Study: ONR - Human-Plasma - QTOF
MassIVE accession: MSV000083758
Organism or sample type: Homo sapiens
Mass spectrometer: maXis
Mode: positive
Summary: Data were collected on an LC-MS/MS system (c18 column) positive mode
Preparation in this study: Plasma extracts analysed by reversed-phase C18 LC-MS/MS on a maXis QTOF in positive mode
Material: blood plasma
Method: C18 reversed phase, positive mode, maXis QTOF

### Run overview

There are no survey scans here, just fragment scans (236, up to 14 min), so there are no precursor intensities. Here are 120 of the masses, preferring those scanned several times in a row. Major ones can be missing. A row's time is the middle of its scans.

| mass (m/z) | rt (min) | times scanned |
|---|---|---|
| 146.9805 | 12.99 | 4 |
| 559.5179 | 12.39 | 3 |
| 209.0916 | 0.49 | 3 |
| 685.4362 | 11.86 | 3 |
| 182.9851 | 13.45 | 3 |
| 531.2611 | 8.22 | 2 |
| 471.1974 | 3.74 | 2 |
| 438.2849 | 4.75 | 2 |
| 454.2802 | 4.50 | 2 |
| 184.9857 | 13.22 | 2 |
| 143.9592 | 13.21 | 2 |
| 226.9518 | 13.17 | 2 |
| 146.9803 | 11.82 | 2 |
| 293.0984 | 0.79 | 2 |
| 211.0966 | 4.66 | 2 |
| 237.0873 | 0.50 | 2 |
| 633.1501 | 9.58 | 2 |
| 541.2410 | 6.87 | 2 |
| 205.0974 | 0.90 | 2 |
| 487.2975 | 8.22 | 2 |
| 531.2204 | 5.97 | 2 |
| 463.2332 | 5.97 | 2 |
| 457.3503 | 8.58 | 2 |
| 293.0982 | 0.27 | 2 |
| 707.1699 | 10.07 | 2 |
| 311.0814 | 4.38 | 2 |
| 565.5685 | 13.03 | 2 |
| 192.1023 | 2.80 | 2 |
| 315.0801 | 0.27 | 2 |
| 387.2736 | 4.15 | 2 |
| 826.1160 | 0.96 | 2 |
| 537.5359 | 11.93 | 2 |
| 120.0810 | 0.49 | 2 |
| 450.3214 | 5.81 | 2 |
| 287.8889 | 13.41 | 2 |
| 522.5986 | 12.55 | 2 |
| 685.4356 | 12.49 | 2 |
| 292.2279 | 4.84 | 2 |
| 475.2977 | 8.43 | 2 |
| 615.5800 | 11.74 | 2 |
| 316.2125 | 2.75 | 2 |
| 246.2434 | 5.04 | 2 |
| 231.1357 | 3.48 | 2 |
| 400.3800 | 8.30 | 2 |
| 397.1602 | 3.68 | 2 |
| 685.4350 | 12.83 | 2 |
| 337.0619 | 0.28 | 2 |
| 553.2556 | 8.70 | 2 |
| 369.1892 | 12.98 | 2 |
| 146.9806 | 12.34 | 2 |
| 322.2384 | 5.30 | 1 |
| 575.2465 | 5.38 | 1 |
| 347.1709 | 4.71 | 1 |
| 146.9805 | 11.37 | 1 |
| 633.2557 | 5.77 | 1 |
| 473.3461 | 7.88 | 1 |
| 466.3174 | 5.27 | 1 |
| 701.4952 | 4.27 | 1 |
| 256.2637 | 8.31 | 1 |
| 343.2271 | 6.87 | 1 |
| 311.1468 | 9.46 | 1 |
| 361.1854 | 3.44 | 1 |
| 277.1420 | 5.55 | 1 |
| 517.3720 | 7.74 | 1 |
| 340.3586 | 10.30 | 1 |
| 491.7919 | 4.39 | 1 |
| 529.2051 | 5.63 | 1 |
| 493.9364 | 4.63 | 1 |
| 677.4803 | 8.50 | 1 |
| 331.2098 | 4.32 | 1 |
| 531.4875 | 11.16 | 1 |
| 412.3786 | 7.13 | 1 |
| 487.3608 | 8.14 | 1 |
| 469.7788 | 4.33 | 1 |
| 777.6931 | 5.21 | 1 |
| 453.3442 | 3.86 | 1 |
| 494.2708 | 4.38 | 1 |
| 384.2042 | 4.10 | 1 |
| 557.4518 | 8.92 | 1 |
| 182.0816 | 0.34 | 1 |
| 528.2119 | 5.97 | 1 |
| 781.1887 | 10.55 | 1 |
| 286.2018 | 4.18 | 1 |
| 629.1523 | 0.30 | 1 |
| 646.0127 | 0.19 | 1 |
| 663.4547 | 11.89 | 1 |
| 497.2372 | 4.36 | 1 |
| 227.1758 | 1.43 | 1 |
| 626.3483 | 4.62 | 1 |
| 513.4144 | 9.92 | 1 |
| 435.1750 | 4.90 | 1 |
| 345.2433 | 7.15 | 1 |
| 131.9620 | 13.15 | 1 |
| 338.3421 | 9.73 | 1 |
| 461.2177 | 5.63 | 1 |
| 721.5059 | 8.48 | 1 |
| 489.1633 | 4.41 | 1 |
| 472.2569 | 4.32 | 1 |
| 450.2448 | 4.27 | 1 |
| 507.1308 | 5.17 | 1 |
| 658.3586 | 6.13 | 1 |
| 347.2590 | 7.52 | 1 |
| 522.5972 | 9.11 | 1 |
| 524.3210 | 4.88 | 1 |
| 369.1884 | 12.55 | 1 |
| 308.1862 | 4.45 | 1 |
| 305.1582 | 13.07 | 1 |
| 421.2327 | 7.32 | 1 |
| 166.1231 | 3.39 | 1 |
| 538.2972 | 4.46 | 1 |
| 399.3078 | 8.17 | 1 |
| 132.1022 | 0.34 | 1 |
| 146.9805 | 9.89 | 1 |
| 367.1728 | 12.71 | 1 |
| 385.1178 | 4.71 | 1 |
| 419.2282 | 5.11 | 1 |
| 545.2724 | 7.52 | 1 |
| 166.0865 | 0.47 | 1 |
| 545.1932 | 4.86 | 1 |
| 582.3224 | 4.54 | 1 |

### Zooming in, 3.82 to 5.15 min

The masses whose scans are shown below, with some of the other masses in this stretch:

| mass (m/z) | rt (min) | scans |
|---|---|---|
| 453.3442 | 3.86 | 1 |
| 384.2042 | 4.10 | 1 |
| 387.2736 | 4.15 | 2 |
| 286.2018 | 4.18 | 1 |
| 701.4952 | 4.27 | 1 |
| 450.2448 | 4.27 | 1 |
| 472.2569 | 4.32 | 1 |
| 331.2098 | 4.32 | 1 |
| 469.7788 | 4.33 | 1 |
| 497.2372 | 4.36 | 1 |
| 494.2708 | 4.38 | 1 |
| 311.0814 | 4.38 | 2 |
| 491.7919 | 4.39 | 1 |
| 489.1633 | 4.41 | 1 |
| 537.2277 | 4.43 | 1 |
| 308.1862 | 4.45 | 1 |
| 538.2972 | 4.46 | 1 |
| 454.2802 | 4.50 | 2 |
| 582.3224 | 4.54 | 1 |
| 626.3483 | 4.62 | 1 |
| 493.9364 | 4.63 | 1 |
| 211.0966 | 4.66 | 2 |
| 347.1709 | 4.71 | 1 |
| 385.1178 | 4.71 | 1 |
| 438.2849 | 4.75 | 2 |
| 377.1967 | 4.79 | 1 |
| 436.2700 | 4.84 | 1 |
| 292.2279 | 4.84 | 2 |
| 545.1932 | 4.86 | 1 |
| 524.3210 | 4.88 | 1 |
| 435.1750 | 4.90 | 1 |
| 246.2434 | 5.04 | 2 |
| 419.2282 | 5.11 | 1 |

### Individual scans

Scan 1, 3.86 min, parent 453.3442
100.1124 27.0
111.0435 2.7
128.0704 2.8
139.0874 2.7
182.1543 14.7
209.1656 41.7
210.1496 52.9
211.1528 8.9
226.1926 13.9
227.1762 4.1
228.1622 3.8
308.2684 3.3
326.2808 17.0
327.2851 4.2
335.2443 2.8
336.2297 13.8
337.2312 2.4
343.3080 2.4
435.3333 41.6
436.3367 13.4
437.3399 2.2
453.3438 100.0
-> Ion formula C24H45N4O4+; adduct and structure open. (p = 1.00). Likely class: Lactams.
Peak formulas, by exact mass: 453.3438 C24H45N4O4+ (precursor) | 435.3333 C24H43N4O3+ | 343.3080 C18H39N4O2+ | 335.2443 C18H31N4O2+ | 326.2808 C18H36N3O2+ | 227.1762 C12H23N2O2+ | 210.1496 C12H20NO2+ | 209.1656 C12H21N2O+ | 182.1543 C11H20NO+ | 139.0874 C7H11N2O+ | 128.0704 C6H10NO2+ | 111.0435 C6H7O2+ | 100.1124 C6H14N+

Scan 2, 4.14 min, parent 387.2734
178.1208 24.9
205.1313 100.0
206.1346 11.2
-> Ion formula C20H36N4NaO2+; adduct and structure open. (p = 0.98).
Peak formulas, by exact mass: 205.1313 C10H18N2NaO+ | 178.1208 C9H17NNaO+

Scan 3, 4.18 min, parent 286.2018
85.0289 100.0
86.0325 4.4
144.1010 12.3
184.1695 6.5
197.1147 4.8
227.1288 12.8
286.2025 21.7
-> CAR 8:1, C15H27NO4, [M+H]+; acylcarnitine by its class-specific fragments. The chain is known only by its carbons and double bonds.
Peak formulas, by exact mass: 286.2025 C15H28NO4+ (precursor) | 227.1288 C12H19O4+ | 184.1695 C11H22NO+ | 85.0289 C4H5O2+

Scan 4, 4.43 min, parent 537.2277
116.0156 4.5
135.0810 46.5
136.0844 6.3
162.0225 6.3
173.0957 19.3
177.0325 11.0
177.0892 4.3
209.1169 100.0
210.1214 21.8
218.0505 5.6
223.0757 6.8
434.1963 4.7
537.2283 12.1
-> Likely formula C26H36N2O8S ([M+H]+, ion C26H37N2O8S+). (p = 0.81).
Candidates for C26H36N2O8S [M+H]+, with the chance of each: CC(C)(c1ccc(OCC(O)CO)cc1)c1ccc(OCC(O)CSCC(N)C(=O)NCC(=O)O)cc1 (in silico): 16% | not listed: 84%
Peak formulas, by exact mass: 537.2283 C26H37N2O8S+ (precursor) | 434.1963 C26H28NO5+ | 209.1169 C12H17O3+ | 177.0325 C5H9N2O3S+ | 173.0957 C12H13O+ | 162.0225 C5H8NO3S+ | 135.0810 C9H11O+

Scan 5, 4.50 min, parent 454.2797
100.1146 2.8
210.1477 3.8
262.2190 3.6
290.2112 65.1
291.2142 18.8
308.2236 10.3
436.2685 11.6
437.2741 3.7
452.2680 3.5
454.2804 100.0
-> Likely formula C24H39NO7 ([M+H]+, ion C24H40NO7+). (p = 0.87).
Peak formulas, by exact mass: 454.2804 C24H40NO7+ (precursor) | 436.2685 C24H38NO6+ | 290.2112 C18H28NO2+

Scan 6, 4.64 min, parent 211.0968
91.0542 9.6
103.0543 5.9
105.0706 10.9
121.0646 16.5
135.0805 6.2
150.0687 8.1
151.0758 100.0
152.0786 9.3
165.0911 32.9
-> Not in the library, but it fragments like 46-dimethylcurvulinic acid (CC(=O)c1c(O)c(C)c(O)c(C)c1CC(=O)O) offset by -27.9949 = -CO. So [M+H]+ of C11H14O4. The link is tentative.
Peak formulas, by exact mass: 165.0911 C10H13O2+ | 151.0758 C9H11O2+ | 135.0805 C9H11O+ | 121.0646 C8H9O+ | 105.0706 C8H9+ | 103.0543 C8H7+ | 91.0542 C7H7+

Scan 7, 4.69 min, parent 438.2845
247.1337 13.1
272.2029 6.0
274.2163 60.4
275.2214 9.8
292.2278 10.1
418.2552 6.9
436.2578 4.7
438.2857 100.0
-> Ion formula probably C24H40NO6+. (p = 0.57).
Peak formulas, by exact mass: 438.2857 C24H40NO6+ (precursor) | 292.2278 C18H30NO2+ | 274.2163 C18H28NO+ | 247.1337 C15H19O3+

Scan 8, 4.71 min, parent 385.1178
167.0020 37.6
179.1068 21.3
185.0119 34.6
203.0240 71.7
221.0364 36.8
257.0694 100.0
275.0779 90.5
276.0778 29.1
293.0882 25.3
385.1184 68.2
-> Reads as metal adduct ion. (p = 0.51)

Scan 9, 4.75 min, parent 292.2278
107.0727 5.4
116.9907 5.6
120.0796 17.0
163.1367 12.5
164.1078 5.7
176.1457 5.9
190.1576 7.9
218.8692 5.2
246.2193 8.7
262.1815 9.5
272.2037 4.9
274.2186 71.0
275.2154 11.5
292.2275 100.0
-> Ion formula C18H30NO2+; adduct and structure open. A better scan would help confirm this.

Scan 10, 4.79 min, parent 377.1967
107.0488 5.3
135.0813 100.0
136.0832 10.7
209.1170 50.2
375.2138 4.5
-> [M+H]+ of C21H28O6, probably Bisphenol A bis(2,3-dihydroxypropyl) ether, CC(C)(c1ccc(OCC(O)CO)cc1)c1ccc(OCC(O)CO)cc1. (p = 0.85). Likely class: Benzene and substituted derivatives.
Candidates for C21H28O6 [M+H]+, with the chance of each: Bisphenol A bis(2,3-dihydroxypropyl) ether, CC(C)(c1ccc(OCC(O)CO)cc1)c1ccc(OCC(O)CO)cc1: 85% | not listed: 15%
Peak formulas, by exact mass: 209.1170 C12H17O3+ (piece *C(C)(C)c1ccc(OCC(O)CO)cc1) | 135.0813 C9H11O+ | 107.0488 C7H7O+

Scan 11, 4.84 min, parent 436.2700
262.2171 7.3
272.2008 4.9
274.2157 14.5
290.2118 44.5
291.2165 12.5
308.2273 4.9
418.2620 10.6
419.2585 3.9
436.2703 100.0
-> Ion formula C24H38NO6+; adduct and structure open. (p = 0.99).
Peak formulas, by exact mass: 436.2703 C24H38NO6+ (precursor) | 290.2118 C18H28NO2+ | 272.2008 C18H26NO+ | 262.2171 C17H28NO+

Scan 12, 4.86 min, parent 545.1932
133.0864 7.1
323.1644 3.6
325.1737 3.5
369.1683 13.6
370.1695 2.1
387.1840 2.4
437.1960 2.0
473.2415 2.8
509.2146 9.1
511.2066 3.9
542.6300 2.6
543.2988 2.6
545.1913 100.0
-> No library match. Formula: undetermined. Losses from the precursor: H2S to 511.2066. By mass alone: 133.0864 C6H13O3+. Possible markers: 133.0864 (polyethylene glycol unit).

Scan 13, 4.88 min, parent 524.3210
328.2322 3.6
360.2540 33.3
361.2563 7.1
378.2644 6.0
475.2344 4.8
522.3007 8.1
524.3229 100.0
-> Likely formula C28H45NO8 ([M+H]+, ion C28H46NO8+). A better scan would help confirm this. (p = 0.81).
Peak formulas, by exact mass: 524.3229 C28H46NO8+ (precursor) | 378.2644 C22H36NO4+ | 360.2540 C22H34NO3+

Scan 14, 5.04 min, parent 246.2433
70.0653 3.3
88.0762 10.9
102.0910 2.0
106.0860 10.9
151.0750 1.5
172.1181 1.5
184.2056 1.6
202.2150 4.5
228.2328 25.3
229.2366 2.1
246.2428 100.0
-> Ion formula C14H32NO2+; adduct and structure open. (p = 1.00). Likely class: Fatty Acyls.
Peak formulas, by exact mass: 246.2428 C14H32NO2+ (precursor) | 228.2328 C14H30NO+ | 184.2056 C12H26N+

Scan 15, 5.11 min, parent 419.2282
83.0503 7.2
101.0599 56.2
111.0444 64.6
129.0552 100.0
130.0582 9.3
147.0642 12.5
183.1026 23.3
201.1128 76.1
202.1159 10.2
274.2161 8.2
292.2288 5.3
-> [M+H]+ of C20H34O9; best candidate, uncertain: (AA-BD)2 linear, O=C(O)CCCCC(=O)OCCCCOC(=O)CCCCC(=O)OCCCCO. (p = 0.60). Likely class: Hydroxy acids and derivatives.
Candidates for C20H34O9 [M+H]+, with the chance of each: (AA-BD)2 linear, O=C(O)CCCCC(=O)OCCCCOC(=O)CCCCC(=O)OCCCCO: 60% | not listed: 40%
Peak formulas, by exact mass: 201.1128 C10H17O4+ | 183.1026 C10H15O3+ | 129.0552 C6H9O3+ | 111.0444 C6H7O2+ | 101.0599 C5H9O2+

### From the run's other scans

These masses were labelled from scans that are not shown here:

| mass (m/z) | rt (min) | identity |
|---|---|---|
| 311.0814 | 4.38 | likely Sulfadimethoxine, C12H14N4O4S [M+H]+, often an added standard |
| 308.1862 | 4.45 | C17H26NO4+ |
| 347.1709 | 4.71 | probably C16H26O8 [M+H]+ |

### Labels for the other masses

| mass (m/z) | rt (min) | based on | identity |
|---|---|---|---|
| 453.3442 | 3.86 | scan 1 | C24H45N4O4+ |
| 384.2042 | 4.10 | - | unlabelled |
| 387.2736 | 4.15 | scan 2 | C20H36N4NaO2+ |
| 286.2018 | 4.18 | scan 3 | CAR 8:1, C15H27NO4 [M+H]+ |
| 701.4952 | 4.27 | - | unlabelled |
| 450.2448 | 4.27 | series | likely an ethoxylated polymer, one of a series with steps of C2H4O |
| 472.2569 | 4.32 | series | likely an ethoxylated polymer, one of a series with steps of C2H4O |
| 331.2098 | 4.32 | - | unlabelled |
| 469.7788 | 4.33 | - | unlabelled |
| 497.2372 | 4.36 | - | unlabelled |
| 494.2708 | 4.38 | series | likely an ethoxylated polymer, one of a series with steps of C2H4O |
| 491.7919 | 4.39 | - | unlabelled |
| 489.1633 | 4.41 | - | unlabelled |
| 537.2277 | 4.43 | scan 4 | probably C26H36N2O8S [M+H]+ |
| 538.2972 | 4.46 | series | likely an ethoxylated polymer, one of a series with steps of C2H4O |
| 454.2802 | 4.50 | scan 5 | probably C24H39NO7 [M+H]+ |
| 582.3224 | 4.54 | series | likely an ethoxylated polymer, one of a series with steps of C2H4O |
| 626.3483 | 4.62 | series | likely an ethoxylated polymer, one of a series with steps of C2H4O |
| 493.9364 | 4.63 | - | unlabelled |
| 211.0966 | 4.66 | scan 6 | probably C11H14O4 [M+H]+ |
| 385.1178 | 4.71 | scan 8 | probably a metal adduct ion |
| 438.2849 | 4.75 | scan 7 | tentatively C24H40NO6+ |
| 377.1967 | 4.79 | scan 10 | likely Bisphenol A bis(2,3-dihydroxypropyl) ether, C21H28O6 [M+H]+, usually a lab contaminant |
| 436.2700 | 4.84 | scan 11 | C24H38NO6+ |
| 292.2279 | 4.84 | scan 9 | probably C18H30NO2+ |
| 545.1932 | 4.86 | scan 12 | unlabelled |
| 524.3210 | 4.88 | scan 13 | probably C28H45NO8 [M+H]+ |
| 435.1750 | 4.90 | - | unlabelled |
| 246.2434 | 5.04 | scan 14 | C14H32NO2+ |
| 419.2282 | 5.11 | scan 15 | tentatively (AA-BD)2 linear, C20H34O9 [M+H]+, usually a lab contaminant |